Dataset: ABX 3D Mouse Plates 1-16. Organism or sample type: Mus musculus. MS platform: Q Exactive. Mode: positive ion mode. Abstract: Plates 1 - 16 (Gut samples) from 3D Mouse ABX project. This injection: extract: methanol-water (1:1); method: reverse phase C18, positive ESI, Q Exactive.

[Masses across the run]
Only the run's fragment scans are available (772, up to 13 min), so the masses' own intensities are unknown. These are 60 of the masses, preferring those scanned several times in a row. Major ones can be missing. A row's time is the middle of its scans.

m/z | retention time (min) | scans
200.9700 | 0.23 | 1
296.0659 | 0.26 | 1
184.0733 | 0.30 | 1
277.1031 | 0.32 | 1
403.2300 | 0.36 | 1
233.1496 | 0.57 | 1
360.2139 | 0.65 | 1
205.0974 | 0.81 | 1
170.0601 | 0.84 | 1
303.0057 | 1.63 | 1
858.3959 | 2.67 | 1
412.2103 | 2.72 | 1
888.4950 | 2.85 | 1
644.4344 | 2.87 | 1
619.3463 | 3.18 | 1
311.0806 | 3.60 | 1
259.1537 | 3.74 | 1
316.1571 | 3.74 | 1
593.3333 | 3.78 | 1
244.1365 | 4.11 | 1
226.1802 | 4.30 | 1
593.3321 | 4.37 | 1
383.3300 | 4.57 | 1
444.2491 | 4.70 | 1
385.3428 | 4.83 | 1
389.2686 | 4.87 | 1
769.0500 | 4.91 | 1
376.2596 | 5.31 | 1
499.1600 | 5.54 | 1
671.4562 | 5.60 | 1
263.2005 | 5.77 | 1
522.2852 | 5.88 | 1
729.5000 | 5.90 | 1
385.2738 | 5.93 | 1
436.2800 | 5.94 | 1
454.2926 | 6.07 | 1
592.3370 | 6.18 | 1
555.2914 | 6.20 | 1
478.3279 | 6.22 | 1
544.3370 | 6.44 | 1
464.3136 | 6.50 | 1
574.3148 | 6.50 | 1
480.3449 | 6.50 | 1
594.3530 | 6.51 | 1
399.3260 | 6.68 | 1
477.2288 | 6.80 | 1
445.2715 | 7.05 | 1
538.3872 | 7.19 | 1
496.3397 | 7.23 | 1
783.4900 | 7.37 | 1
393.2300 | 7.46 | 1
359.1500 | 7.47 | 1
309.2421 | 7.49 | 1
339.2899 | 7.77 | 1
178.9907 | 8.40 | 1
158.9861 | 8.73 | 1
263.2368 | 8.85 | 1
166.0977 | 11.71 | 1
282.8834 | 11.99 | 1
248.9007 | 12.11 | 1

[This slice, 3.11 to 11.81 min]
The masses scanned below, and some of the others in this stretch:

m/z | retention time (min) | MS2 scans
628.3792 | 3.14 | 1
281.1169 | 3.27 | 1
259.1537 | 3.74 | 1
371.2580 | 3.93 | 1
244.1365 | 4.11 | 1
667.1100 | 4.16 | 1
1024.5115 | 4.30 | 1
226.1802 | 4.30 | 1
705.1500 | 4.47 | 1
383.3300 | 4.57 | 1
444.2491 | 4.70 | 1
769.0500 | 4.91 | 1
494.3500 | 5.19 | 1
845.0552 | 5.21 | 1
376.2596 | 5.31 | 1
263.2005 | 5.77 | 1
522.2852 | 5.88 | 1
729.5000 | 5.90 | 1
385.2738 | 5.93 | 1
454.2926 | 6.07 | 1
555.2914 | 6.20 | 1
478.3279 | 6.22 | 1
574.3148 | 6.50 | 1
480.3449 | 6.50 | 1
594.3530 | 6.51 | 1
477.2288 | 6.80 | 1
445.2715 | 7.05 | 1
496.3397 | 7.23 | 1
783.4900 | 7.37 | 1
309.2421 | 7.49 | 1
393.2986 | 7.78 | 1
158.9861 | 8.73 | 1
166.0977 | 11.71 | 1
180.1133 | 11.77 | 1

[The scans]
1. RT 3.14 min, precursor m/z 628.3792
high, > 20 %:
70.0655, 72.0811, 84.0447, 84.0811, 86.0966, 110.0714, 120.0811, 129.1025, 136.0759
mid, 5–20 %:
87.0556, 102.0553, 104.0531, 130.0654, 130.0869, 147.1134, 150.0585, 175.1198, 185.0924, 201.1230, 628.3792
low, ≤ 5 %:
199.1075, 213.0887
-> By mass alone: 147.1134 C6H15N2O2+, 136.0759 C8H10NO+, 130.0869 C6H12NO2+, 130.0654 C9H8N+, 129.1025 C6H13N2O+, 120.0811 C8H10N+, 110.0714 C5H8N3+, 102.0553 C4H8NO2+, 87.0556 C3H7N2O+, 86.0966 C5H12N+, 84.0811 C5H10N+, 84.0447 C4H6NO+, 72.0811 C4H10N+, 70.0655 C4H8N+. Commonly read as 136.0759 (tyrosine immonium), 120.0811 (phenylalanine immonium), 110.0714 (histidine immonium), though other structures fit. Candidate ion formulas, none certain: C31H54N3O10+, score 0.25.

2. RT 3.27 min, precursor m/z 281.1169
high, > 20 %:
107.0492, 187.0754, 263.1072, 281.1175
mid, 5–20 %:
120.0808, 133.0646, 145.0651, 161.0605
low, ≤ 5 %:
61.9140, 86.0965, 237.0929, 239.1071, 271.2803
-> Level 4: C18H17O3+.
Fragment ions: 107.0492 C7H7O+ | 133.0646 C9H9O+ | 145.0651 C10H9O+ | 161.0605 C10H9O2+ | 187.0754 C12H11O2+ | 239.1071 C16H15O2+ | 263.1072 C18H15O2+ | 281.1175 C18H17O3+ (precursor)

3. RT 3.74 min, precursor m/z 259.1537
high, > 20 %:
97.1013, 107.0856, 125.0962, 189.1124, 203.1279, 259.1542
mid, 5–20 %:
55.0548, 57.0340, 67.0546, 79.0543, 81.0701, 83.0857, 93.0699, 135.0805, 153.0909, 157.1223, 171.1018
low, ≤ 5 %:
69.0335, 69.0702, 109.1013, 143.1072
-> Likely formula C13H22O5 ([M+H]+, ion C13H23O5+). (p = 0.87). Likely class: Fatty Acyls.
Fragment ions: 55.0548 C4H7+ | 57.0340 C3H5O+ | 67.0546 C5H7+ | 69.0702 C5H9+ | 79.0543 C6H7+ | 81.0701 C6H9+ | 83.0857 C6H11+ | 93.0699 C7H9+ | 97.1013 C7H13+ | 107.0856 C8H11+ | 125.0962 C8H13O+ | 135.0805 C9H11O+ | 153.0909 C9H13O2+ | 157.1223 C9H17O2+ | 171.1018 C9H15O3+ | 189.1124 C9H17O4+ | 203.1279 C10H19O4+ | 259.1542 C13H23O5+ (precursor)
Ranked candidates for C13H22O5 [M+H]+: COC(=O)CCCCCCCC(=O)OCC1CO1 (in silico) (0.05) | 9-[(3-methyloxiran-2-yl)methoxy]-9-oxononanoic acid, CC1OC1COC(=O)CCCCCCCC(=O)O (0.04) | 10-(oxiran-2-ylmethoxy)-10-oxodecanoic acid, O=C(O)CCCCCCCCC(=O)OCC1CO1 (0.03) | other (0.88)

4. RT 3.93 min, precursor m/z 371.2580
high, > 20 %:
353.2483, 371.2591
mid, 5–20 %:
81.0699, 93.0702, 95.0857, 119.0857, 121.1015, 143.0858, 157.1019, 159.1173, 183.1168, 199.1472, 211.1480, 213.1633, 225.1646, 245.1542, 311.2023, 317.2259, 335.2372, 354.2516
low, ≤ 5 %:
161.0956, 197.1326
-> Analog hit: Hyodeoxycholic acid | CC(CCC(=O)O)C1CCC2C3CC(O)C4CC(O)CCC4(C)C3CCC12C | [M+H-H2O]+ | delta -4.0313 | -H4. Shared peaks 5, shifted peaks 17. That gives C24H35O3+. The link is tentative.
Fragment ions: 81.0699 C6H9+ | 93.0702 C7H9+ | 95.0857 C7H11+ | 119.0857 C9H11+ | 121.1015 C9H13+ | 143.0858 C11H11+ | 157.1019 C12H13+ | 159.1173 C12H15+ | 183.1168 C14H15+ | 197.1326 C15H17+ | 211.1480 C16H19+ | 213.1633 C16H21+ | 225.1646 C17H21+ | 245.1542 C16H21O2+ | 317.2259 C24H29+ | 335.2372 C24H31O+ | 353.2483 C24H33O2+ | 371.2591 C24H35O3+ (precursor)

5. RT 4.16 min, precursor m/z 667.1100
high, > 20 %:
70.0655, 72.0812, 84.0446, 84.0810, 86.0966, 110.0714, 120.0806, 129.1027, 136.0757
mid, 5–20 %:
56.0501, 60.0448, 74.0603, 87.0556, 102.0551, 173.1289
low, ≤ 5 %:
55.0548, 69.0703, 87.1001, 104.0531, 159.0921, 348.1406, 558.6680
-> By mass alone: 173.1289 C8H17N2O2+, 136.0757 C8H10NO+, 129.1027 C6H13N2O+, 120.0806 C8H10N+, 110.0714 C5H8N3+, 102.0551 C4H8NO2+, 87.0556 C3H7N2O+, 86.0966 C5H12N+, 84.0810 C5H10N+, 84.0446 C4H6NO+, 74.0603 C3H8NO+, 72.0812 C4H10N+, 70.0655 C4H8N+, 60.0448 C2H6NO+, 56.0501 C3H6N+. Commonly read as 136.0757 (tyrosine immonium), 120.0806 (phenylalanine immonium), 110.0714 (histidine immonium), though other structures fit.

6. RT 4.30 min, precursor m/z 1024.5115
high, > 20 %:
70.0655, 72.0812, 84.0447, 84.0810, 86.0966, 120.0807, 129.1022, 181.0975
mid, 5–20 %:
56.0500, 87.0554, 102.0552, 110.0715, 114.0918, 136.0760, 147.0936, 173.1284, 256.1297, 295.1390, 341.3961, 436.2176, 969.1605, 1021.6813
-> By mass alone: 173.1284 C8H17N2O2+, 136.0760 C8H10NO+, 129.1022 C6H13N2O+, 120.0807 C8H10N+, 114.0918 C6H12NO+, 110.0715 C5H8N3+, 102.0552 C4H8NO2+, 87.0554 C3H7N2O+, 86.0966 C5H12N+, 84.0810 C5H10N+, 84.0447 C4H6NO+, 72.0812 C4H10N+, 70.0655 C4H8N+, 56.0500 C3H6N+. Commonly read as 136.0760 (tyrosine immonium), 120.0807 (phenylalanine immonium), 110.0715 (histidine immonium), though other structures fit.

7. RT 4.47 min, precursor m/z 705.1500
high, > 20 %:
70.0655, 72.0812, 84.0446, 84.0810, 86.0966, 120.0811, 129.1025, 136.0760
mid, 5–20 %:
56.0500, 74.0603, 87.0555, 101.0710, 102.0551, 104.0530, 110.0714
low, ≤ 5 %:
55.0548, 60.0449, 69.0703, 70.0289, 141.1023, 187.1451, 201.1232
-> By mass alone: 136.0760 C8H10NO+, 129.1025 C6H13N2O+, 120.0811 C8H10N+, 110.0714 C5H8N3+, 102.0551 C4H8NO2+, 101.0710 C4H9N2O+, 87.0555 C3H7N2O+, 86.0966 C5H12N+, 84.0810 C5H10N+, 84.0446 C4H6NO+, 74.0603 C3H8NO+, 72.0812 C4H10N+, 70.0655 C4H8N+, 56.0500 C3H6N+. Commonly read as 136.0760 (tyrosine immonium), 120.0811 (phenylalanine immonium), 110.0714 (histidine immonium), though other structures fit.

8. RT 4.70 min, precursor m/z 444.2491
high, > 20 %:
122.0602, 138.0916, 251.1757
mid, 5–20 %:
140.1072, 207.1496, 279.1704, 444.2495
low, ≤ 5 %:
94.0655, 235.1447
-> C24H34N3O5+ fits the precursor's mass; [M+H]+ of C24H33N3O5. Structure not assigned.
Fragment ions: 122.0602 C7H8NO+ | 138.0916 C8H12NO+ | 140.1072 C8H14NO+ | 207.1496 C12H19N2O+ | 235.1447 C13H19N2O2+ | 251.1757 C14H23N2O2+ | 279.1704 C15H23N2O3+ | 444.2495 C24H34N3O5+ (precursor)

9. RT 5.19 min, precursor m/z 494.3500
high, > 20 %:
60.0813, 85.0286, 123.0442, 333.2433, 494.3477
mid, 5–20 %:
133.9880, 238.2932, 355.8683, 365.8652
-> Likely formula C28H47NO6 ([M+H]+, ion C28H48NO6+). (p = 0.96). Likely class: Fatty Acyls.
Fragment ions: 60.0813 C3H10N+ | 85.0286 C4H5O2+ | 123.0442 C7H7O2+ | 333.2433 C21H33O3+ | 494.3477 C28H48NO6+ (precursor)
Ranked candidates for C28H47NO6 [M+H]+: C[N+](C)(C)CC(CC(=O)[O-])OC(=O)CCCCCCCCCCCCCCc1cc(O)cc(O)c1 (in silico) (0.20) | other (0.80)

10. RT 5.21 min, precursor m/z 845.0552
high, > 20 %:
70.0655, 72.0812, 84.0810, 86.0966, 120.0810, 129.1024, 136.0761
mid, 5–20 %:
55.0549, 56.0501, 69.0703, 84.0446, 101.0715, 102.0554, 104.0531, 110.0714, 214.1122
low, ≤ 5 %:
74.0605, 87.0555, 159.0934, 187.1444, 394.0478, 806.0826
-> By mass alone: 136.0761 C8H10NO+, 129.1024 C6H13N2O+, 120.0810 C8H10N+, 110.0714 C5H8N3+, 102.0554 C4H8NO2+, 101.0715 C4H9N2O+, 86.0966 C5H12N+, 84.0810 C5H10N+, 84.0446 C4H6NO+, 72.0812 C4H10N+, 70.0655 C4H8N+, 69.0703 C5H9+, 56.0501 C3H6N+. Commonly read as 136.0761 (tyrosine immonium), 120.0810 (phenylalanine immonium), 110.0714 (histidine immonium), though other structures fit.

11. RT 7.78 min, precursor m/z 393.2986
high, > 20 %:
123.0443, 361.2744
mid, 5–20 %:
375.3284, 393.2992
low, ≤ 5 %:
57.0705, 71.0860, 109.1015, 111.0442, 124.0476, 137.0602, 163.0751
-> Likely formula C24H40O4 ([M+H]+, ion C24H41O4+). (p = 0.91).
Fragment ions: 57.0705 C4H9+ | 123.0443 C7H7O2+ | 361.2744 C23H37O3+ | 393.2992 C24H41O4+ (precursor)
Ranked candidates for C24H40O4 [M+H]+: COC(=O)CCCCCCCCCCCCCCCCc1cc(O)cc(O)c1 (in silico) (0.13) | other (0.87)

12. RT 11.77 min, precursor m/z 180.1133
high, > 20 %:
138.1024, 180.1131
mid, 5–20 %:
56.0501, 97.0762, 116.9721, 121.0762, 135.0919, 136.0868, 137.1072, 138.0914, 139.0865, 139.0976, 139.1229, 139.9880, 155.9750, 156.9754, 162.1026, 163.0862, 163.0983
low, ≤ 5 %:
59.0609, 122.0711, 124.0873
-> Composition C9H14N3O+; not identified further. (p = 0.99).
Fragment ions: 56.0501 C3H6N+ | 59.0609 C2H7N2+ | 97.0762 C5H9N2+ | 121.0762 C7H9N2+ | 122.0711 C6H8N3+ | 124.0873 C6H10N3+ | 135.0919 C8H11N2+ | 136.0868 C7H10N3+ | 137.1072 C8H13N2+ | 138.0914 C8H12NO+ | 138.1024 C7H12N3+ | 139.0865 C7H11N2O+ | 162.1026 C9H12N3+ | 163.0862 C9H11N2O+ | 180.1131 C9H14N3O+ (precursor)

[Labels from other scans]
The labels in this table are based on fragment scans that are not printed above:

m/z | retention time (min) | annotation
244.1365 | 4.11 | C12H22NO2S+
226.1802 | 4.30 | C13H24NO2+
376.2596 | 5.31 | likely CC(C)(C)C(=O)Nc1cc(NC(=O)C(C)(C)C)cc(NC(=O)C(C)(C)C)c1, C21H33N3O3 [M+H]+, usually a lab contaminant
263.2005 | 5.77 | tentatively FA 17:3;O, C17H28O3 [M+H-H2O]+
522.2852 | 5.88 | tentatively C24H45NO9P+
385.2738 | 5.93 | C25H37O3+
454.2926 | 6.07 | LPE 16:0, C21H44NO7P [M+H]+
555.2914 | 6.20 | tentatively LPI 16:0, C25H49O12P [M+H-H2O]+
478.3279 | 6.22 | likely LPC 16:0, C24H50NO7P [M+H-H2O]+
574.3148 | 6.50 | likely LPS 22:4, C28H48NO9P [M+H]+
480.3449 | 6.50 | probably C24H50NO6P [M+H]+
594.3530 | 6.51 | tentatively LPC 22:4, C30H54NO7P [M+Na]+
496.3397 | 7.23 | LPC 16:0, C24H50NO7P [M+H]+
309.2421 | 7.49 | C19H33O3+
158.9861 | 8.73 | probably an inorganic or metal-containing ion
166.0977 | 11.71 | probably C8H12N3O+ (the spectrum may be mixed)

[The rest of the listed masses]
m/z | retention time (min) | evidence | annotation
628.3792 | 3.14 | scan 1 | not assigned
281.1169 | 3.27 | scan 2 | C18H17O3+
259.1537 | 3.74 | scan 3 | probably C13H22O5 [M+H]+
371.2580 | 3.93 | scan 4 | C24H35O3+
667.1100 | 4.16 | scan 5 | not assigned
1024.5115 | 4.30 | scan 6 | not assigned
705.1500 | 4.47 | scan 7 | not assigned
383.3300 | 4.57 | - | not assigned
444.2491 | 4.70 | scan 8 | probably C24H33N3O5 [M+H]+
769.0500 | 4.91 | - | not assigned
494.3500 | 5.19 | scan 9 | probably C28H47NO6 [M+H]+
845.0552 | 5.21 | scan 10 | not assigned
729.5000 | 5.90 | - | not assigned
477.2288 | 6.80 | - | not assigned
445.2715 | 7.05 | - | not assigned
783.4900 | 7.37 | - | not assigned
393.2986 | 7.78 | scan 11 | probably C24H40O4 [M+H]+
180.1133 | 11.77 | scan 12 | C9H14N3O+